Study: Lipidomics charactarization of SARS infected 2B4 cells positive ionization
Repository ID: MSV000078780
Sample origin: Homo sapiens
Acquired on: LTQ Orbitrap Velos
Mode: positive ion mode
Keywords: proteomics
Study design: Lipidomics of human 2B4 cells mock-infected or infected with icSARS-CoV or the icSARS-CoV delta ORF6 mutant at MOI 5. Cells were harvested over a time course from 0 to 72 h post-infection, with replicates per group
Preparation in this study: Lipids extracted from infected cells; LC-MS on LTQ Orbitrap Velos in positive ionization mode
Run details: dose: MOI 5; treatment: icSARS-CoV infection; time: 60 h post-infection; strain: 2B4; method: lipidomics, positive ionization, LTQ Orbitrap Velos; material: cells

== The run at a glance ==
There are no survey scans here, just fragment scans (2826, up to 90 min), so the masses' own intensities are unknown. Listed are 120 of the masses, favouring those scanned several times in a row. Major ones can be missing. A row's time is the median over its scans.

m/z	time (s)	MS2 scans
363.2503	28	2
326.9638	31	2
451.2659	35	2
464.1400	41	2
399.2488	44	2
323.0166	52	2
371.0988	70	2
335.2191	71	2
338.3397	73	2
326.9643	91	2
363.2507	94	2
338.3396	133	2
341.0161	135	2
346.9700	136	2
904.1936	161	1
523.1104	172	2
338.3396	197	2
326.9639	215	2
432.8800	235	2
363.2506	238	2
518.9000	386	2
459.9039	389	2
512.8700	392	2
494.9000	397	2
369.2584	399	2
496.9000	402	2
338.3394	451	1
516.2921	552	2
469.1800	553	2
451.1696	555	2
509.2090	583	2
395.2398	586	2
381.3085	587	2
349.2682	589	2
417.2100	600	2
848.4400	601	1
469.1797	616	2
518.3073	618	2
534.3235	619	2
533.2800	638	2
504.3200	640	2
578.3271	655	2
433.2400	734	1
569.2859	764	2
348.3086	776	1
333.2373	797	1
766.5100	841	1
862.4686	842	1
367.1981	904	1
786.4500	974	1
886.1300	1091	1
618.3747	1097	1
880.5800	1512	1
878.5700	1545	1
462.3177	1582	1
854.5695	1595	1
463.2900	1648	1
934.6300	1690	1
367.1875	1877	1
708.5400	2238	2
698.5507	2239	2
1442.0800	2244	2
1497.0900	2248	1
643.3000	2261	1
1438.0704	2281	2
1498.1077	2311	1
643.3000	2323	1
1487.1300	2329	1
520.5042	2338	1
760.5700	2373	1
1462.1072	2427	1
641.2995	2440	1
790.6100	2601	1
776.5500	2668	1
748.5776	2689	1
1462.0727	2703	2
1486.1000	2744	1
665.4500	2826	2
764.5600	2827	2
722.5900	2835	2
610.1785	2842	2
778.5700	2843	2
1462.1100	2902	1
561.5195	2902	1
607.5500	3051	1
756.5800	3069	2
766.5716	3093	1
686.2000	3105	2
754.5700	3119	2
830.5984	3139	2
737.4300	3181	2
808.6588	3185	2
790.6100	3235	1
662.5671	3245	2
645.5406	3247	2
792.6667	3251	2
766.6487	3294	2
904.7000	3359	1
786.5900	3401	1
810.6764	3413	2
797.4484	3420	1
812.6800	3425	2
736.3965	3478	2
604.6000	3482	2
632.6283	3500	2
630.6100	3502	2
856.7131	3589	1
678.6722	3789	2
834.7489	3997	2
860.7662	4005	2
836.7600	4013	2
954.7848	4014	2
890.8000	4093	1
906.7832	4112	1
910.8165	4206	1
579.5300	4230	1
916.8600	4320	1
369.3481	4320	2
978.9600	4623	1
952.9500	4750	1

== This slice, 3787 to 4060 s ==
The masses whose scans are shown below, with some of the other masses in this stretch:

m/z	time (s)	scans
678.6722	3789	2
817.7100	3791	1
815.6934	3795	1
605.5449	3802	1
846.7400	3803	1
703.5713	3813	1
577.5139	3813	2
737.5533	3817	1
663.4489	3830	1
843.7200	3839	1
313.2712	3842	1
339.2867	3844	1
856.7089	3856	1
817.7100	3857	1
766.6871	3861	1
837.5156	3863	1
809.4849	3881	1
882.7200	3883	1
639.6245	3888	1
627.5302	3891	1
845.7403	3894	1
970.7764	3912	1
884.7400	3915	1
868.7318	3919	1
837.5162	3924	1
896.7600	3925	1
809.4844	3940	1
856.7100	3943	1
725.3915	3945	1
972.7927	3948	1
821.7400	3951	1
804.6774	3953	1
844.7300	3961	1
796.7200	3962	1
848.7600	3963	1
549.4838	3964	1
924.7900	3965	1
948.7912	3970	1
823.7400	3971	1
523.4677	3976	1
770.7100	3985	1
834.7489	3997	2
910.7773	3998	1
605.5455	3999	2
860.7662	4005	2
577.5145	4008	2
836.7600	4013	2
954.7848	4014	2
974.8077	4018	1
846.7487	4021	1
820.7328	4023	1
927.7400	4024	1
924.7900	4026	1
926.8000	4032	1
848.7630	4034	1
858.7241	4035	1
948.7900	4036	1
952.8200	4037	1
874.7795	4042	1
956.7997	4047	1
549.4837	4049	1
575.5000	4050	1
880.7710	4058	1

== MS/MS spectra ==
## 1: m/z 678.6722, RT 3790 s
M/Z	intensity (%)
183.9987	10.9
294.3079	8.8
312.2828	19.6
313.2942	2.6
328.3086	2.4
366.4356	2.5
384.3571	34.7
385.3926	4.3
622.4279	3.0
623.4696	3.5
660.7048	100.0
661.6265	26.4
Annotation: Composition C44H88NO3+; not identified further. A better scan would help confirm this.

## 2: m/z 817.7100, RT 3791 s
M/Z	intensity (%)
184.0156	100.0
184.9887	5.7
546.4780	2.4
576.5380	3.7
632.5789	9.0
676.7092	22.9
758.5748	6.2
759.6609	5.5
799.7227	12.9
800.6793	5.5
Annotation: Ion C47H98N2O6P+, likely [M+H]+ of C47H97N2O6P; structure open. Confidence 0.85. Likely class: Organic phosphoric acids and derivatives. A better scan would help confirm this.
Assigned peaks:
  184.0156 C7H7NO3P+
  759.6609 C45H92O6P+ (C2H6N2 lost)
  800.6793 C47H95NO6P+ (NH3 lost)

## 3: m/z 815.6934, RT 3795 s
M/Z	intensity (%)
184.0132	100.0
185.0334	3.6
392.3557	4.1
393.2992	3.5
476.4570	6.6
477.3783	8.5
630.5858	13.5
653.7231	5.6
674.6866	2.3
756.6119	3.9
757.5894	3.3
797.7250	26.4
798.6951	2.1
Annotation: Tentatively the lipid SM 42:1;O2 (C47H95N2O6P, [M+H]+). Confidence 0.61.
Assigned peaks:
  184.0132 C7H7NO3P+
  477.3783 C25H54N2O4P+

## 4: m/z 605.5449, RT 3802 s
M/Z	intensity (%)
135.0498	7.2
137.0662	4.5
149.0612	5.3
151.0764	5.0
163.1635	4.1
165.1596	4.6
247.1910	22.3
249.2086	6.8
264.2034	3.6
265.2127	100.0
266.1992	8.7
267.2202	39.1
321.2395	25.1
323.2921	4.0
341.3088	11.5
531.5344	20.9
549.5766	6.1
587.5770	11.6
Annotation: Ion C39H73O4+, likely [M+H-H2O]+ of C39H74O5; structure open. Confidence 0.88. Likely class: Glycerolipids. A better scan would help confirm this.
Assigned peaks:
  151.0764 C9H11O2+
  247.1910 C13H27O4+
  265.2127 C17H29O2+
  321.2395 C20H33O3+
  323.2921 C21H39O2+

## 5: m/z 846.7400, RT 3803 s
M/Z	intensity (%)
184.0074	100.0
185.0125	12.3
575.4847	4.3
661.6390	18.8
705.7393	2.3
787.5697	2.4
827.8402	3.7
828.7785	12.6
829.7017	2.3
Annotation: Best ion formula, uncertain: C53H100NO6+. A better scan would help confirm this. Much of the strong signal is not assigned to this ion.

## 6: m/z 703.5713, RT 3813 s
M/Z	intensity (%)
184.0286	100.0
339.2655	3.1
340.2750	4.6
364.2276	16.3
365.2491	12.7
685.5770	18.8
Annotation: Ranked ion formulas (unconfirmed): C39H80N2O6P+, score 0.39. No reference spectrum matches.

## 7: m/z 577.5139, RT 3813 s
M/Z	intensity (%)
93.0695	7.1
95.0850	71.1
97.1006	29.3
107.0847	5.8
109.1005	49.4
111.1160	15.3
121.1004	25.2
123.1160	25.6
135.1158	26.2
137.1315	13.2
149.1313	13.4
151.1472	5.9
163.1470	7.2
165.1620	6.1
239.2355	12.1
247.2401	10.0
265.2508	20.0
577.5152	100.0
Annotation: Composition C37H69O4+; not identified further. Confidence 1.00. Likely class: Glycerolipids.
Assigned peaks:
  93.0695 C7H9+
  95.0850 C7H11+
  97.1006 C7H13+
  107.0847 C8H11+
  109.1005 C8H13+
  111.1160 C8H15+
  121.1004 C9H13+
  123.1160 C9H15+
  135.1158 C10H15+
  137.1315 C10H17+
  149.1313 C11H17+
  151.1472 C11H19+
  163.1470 C12H19+
  165.1620 C12H21+
  239.2355 C16H31O+
  247.2401 C18H31+
  265.2508 C18H33O+
  577.5152 precursor

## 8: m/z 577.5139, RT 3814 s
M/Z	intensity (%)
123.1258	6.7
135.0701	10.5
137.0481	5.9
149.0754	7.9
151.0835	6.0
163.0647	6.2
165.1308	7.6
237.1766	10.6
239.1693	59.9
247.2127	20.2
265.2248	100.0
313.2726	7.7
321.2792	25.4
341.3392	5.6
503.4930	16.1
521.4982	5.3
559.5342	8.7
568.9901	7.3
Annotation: Composition C37H69O4+; not identified further. A better scan would help confirm this.

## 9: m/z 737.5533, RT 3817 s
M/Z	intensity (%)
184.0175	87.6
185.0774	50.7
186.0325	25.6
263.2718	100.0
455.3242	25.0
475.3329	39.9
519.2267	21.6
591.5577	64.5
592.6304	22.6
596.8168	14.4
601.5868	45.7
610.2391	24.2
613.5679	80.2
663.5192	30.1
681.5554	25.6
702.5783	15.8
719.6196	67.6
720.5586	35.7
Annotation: Probably SM 37:5;O2, C42H77N2O6P, as [M+H]+. A better scan would help confirm this. Confidence 0.71.
Assigned peaks:
  263.2718 C19H35+
  663.5192 C39H72N2O4P+ (C3H6O2 lost)
  681.5554 C41H78O5P+ (CN2O lost)

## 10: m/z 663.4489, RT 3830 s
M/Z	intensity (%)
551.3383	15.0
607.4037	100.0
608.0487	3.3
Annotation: Composition C42H64O4P+; not identified further. A better scan would help confirm this.

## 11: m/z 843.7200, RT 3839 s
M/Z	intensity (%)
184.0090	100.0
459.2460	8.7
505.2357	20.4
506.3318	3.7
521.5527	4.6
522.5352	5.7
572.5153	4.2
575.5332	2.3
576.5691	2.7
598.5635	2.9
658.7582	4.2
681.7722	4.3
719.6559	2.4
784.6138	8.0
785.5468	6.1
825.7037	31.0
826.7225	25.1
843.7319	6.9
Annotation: Best ion formula, uncertain: C49H100N2O6P+. A better scan would help confirm this.

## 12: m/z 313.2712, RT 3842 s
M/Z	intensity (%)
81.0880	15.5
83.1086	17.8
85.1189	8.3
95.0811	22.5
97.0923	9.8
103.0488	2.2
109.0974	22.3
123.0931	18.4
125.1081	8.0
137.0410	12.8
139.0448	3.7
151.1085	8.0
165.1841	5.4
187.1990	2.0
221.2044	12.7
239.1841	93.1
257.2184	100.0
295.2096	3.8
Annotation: Best ion formula, uncertain: C19H37O3+. A better scan would help confirm this. Much of the strong signal is not assigned to this ion.

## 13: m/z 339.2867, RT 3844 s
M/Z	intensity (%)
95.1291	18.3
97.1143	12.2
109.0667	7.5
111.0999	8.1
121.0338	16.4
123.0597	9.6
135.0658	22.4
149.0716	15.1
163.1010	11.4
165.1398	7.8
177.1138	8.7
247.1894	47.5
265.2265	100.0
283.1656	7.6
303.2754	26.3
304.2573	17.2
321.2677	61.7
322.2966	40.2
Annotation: Best ion formula, uncertain: C21H39O3+. A better scan would help confirm this. Much of the strong signal is not assigned to this ion.

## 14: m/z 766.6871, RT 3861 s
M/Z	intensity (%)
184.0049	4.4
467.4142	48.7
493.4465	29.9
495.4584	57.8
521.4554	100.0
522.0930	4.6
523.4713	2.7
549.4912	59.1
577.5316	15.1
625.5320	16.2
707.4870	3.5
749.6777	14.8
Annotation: Composition C47H92NO6+; not identified further. Confidence 1.00. Likely class: Glycerolipids.
Assigned peaks:
  521.4554 C33H61O4+
  549.4912 C35H65O4+
  625.5320 C38H73O6+ (C9H19N lost)

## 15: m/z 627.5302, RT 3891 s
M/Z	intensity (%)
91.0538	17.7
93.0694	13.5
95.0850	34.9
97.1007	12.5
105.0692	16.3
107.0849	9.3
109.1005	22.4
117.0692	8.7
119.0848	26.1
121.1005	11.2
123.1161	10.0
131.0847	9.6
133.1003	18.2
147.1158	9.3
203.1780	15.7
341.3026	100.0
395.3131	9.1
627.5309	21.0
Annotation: Best ion formula, uncertain: C41H71O4+.
Assigned peaks:
  91.0538 C7H7+
  93.0694 C7H9+
  95.0850 C7H11+
  97.1007 C7H13+
  105.0692 C8H9+
  107.0849 C8H11+
  109.1005 C8H13+
  117.0692 C9H9+
  119.0848 C9H11+
  121.1005 C9H13+
  123.1161 C9H15+
  131.0847 C10H11+
  133.1003 C10H13+
  147.1158 C11H15+
  203.1780 C15H23+
  341.3026 C21H41O3+
  395.3131 C24H43O4+
  627.5309 precursor

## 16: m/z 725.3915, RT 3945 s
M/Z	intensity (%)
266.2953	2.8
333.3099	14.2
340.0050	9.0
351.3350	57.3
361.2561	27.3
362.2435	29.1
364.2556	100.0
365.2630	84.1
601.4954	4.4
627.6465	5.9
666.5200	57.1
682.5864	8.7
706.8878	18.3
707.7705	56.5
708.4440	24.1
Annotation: No confident formula. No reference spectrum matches.

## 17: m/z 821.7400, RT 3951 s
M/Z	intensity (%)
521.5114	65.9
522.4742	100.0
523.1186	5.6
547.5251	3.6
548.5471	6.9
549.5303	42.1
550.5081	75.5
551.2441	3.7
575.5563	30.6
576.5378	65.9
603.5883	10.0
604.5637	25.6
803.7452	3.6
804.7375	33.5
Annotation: Best ion formula, uncertain: C51H98NO6+. What was isolated is the M+1 isotope of that ion.

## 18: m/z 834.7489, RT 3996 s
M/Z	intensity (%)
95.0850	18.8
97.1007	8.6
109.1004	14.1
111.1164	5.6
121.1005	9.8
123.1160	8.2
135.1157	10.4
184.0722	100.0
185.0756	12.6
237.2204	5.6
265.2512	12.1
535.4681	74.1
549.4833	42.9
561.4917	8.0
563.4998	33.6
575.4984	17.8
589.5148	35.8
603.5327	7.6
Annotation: [M+NH4]+ of TG 49:2, C52H96O6 (rule-based lipid annotation).
Assigned peaks:
  95.0850 C7H11+
  97.1007 C7H13+
  109.1004 C8H13+
  111.1164 C8H15+
  121.1005 C9H13+
  123.1160 C9H15+
  135.1157 C10H15+
  237.2204 C16H29O+
  265.2512 C18H33O+
  535.4681 C34H63O4+
  549.4833 C35H65O4+
  563.4998 C36H67O4+
  575.4984 C37H67O4+
  589.5148 C38H69O4+
  603.5327 C39H71O4+

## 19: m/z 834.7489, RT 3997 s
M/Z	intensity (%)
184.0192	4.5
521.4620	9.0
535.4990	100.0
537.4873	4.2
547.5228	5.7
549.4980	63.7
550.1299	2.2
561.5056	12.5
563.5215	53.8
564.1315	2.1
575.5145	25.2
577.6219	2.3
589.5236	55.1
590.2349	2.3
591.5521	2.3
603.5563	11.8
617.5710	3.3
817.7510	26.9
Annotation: Composition C52H100NO6+; not identified further. Confidence 0.99.
Assigned peaks:
  537.4873 C34H65O4+
  561.5056 C33H69O6+
  603.5563 C36H75O6+

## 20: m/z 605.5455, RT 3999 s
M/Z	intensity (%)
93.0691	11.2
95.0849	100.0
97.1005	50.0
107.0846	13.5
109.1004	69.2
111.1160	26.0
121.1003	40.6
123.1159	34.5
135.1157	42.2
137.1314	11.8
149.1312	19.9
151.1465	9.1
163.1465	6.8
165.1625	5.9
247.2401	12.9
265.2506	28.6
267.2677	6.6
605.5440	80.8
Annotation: Ion C39H73O4+, likely [M+H-H2O]+ of C39H74O5; structure open. Confidence 0.95. Likely class: Glycerolipids.
Assigned peaks:
  93.0691 C7H9+
  95.0849 C7H11+
  97.1005 C7H13+
  107.0846 C8H11+
  109.1004 C8H13+
  111.1160 C8H15+
  121.1003 C9H13+
  123.1159 C9H15+
  135.1157 C10H15+
  137.1314 C10H17+
  149.1312 C11H17+
  151.1465 C11H19+
  163.1465 C12H19+
  165.1625 C12H21+
  247.2401 C18H31+
  265.2506 C18H33O+
  267.2677 C18H35O+
  605.5440 precursor

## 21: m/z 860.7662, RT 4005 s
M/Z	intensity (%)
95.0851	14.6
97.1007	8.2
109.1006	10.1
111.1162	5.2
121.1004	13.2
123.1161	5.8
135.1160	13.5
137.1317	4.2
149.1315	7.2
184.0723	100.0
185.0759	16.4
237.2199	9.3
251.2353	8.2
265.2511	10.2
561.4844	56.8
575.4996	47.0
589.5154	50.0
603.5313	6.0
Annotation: triacylglycerol; TG 51:3; C54H98O6; [M+NH4]+.
Assigned peaks:
  95.0851 C7H11+
  97.1007 C7H13+
  109.1006 C8H13+
  111.1162 C8H15+
  121.1004 C9H13+
  123.1161 C9H15+
  135.1160 C10H15+
  137.1317 C10H17+
  149.1315 C11H17+
  237.2199 C16H29O+
  251.2353 C17H31O+
  265.2511 C18H33O+
  561.4844 C36H65O4+
  575.4996 C37H67O4+
  589.5154 C38H69O4+
  603.5313 C39H71O4+

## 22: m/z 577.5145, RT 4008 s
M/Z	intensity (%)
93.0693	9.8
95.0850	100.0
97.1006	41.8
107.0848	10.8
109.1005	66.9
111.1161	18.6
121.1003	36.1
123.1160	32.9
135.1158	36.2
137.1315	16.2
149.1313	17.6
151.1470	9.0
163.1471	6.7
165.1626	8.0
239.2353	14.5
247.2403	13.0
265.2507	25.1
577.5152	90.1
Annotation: Composition C37H69O4+; not identified further. Confidence 1.00. Likely class: Glycerolipids.
Assigned peaks:
  93.0693 C7H9+
  95.0850 C7H11+
  97.1006 C7H13+
  107.0848 C8H11+
  109.1005 C8H13+
  111.1161 C8H15+
  121.1003 C9H13+
  123.1160 C9H15+
  135.1158 C10H15+
  137.1315 C10H17+
  149.1313 C11H17+
  151.1470 C11H19+
  163.1471 C12H19+
  165.1626 C12H21+
  239.2353 C16H31O+
  247.2403 C18H31+
  265.2507 C18H33O+
  577.5152 precursor

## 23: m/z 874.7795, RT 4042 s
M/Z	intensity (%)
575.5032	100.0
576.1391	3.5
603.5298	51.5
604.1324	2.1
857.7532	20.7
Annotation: triacylglycerol; TG 52:3; C55H100O6; [M+NH4]+.
Assigned peaks:
  575.5032 C37H67O4+
  603.5298 C39H71O4+
  857.7532 C55H101O6+ (NH3 lost)

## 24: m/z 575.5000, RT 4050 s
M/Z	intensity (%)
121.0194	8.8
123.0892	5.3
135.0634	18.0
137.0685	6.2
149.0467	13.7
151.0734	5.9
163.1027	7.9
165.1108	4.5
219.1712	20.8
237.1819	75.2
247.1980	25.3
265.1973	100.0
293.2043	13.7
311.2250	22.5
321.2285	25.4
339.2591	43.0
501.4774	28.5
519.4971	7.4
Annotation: Best ion formula, uncertain: C37H67O4+. A better scan would help confirm this.

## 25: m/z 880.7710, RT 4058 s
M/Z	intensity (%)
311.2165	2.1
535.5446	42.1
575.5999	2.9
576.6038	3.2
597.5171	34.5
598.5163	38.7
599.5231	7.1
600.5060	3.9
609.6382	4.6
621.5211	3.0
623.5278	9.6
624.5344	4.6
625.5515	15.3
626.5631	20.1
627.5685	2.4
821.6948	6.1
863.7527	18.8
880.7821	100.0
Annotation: Best ion formula, uncertain: C57H102NO5+. Confidence 0.58.
Assigned peaks:
  535.5446 C36H71O2+
  576.6038 C39H78NO+
  597.5171 C40H69O3+
  598.5163 C39H68NO3+
  621.5211 C42H69O3+
  624.5344 C41H70NO3+
  625.5515 C42H73O3+
  626.5631 C38H76NO5+
  821.6948 C54H93O5+ (C3H9N lost)
  863.7527 C57H99O5+ (NH3 lost)

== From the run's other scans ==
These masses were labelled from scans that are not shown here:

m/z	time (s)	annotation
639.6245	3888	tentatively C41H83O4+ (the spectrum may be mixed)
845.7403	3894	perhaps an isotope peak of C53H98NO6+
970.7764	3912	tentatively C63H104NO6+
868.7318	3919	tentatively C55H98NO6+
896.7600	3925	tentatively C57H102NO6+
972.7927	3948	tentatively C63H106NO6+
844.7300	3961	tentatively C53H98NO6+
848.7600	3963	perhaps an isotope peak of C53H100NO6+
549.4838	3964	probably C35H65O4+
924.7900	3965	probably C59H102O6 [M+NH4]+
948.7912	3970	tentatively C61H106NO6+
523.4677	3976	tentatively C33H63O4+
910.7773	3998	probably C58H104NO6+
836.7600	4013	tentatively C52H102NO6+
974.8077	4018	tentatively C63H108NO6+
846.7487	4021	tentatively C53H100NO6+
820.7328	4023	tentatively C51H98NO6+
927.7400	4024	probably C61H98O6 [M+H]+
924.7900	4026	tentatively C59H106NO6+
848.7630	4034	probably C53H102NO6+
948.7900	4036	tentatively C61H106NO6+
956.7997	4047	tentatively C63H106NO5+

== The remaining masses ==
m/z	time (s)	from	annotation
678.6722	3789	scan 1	probably C44H88NO3+
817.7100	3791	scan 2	probably C47H97N2O6P [M+H]+
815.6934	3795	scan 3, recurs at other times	tentatively SM 42:1;O2, C47H95N2O6P [M+H]+ (perhaps background, or a peak's tail)
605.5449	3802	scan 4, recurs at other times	probably C39H74O5 [M+H-H2O]+ (perhaps background, or a peak's tail)
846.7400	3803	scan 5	tentatively C53H100NO6+ (the spectrum may be mixed)
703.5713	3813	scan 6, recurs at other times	unknown (perhaps background, or a peak's tail)
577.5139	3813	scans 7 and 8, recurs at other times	C37H69O4+ (perhaps background, or a peak's tail)
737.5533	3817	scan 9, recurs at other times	likely SM 37:5;O2, C42H77N2O6P [M+H]+ (perhaps background, or a peak's tail)
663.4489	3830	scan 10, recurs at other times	probably C42H64O4P+ (perhaps background, or a peak's tail)
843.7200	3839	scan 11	tentatively C49H100N2O6P+
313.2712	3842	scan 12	tentatively C19H37O3+ (the spectrum may be mixed)
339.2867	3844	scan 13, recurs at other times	tentatively C21H39O3+ (the spectrum may be mixed) (perhaps background, or a peak's tail)
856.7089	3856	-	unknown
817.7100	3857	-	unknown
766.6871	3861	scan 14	C47H92NO6+
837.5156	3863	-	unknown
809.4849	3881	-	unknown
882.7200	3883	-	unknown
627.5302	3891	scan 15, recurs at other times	tentatively C41H71O4+ (perhaps background, or a peak's tail)
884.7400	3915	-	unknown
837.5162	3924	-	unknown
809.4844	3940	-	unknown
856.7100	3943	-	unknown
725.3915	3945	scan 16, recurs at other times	unknown (perhaps background, or a peak's tail)
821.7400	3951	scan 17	perhaps an isotope peak of C51H98NO6+
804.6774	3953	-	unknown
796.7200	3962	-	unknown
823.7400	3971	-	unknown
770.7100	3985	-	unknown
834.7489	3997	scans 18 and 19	TG 49:2, C52H96O6 [M+NH4]+
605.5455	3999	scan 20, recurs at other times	probably C39H74O5 [M+H-H2O]+ (perhaps background, or a peak's tail)
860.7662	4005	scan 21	TG 51:3, C54H98O6 [M+NH4]+
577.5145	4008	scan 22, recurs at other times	C37H69O4+ (perhaps background, or a peak's tail)
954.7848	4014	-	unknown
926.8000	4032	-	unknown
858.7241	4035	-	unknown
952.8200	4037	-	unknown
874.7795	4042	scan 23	TG 52:3, C55H100O6 [M+NH4]+
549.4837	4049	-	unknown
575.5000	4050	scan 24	tentatively C37H67O4+
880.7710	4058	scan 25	tentatively C57H102NO5+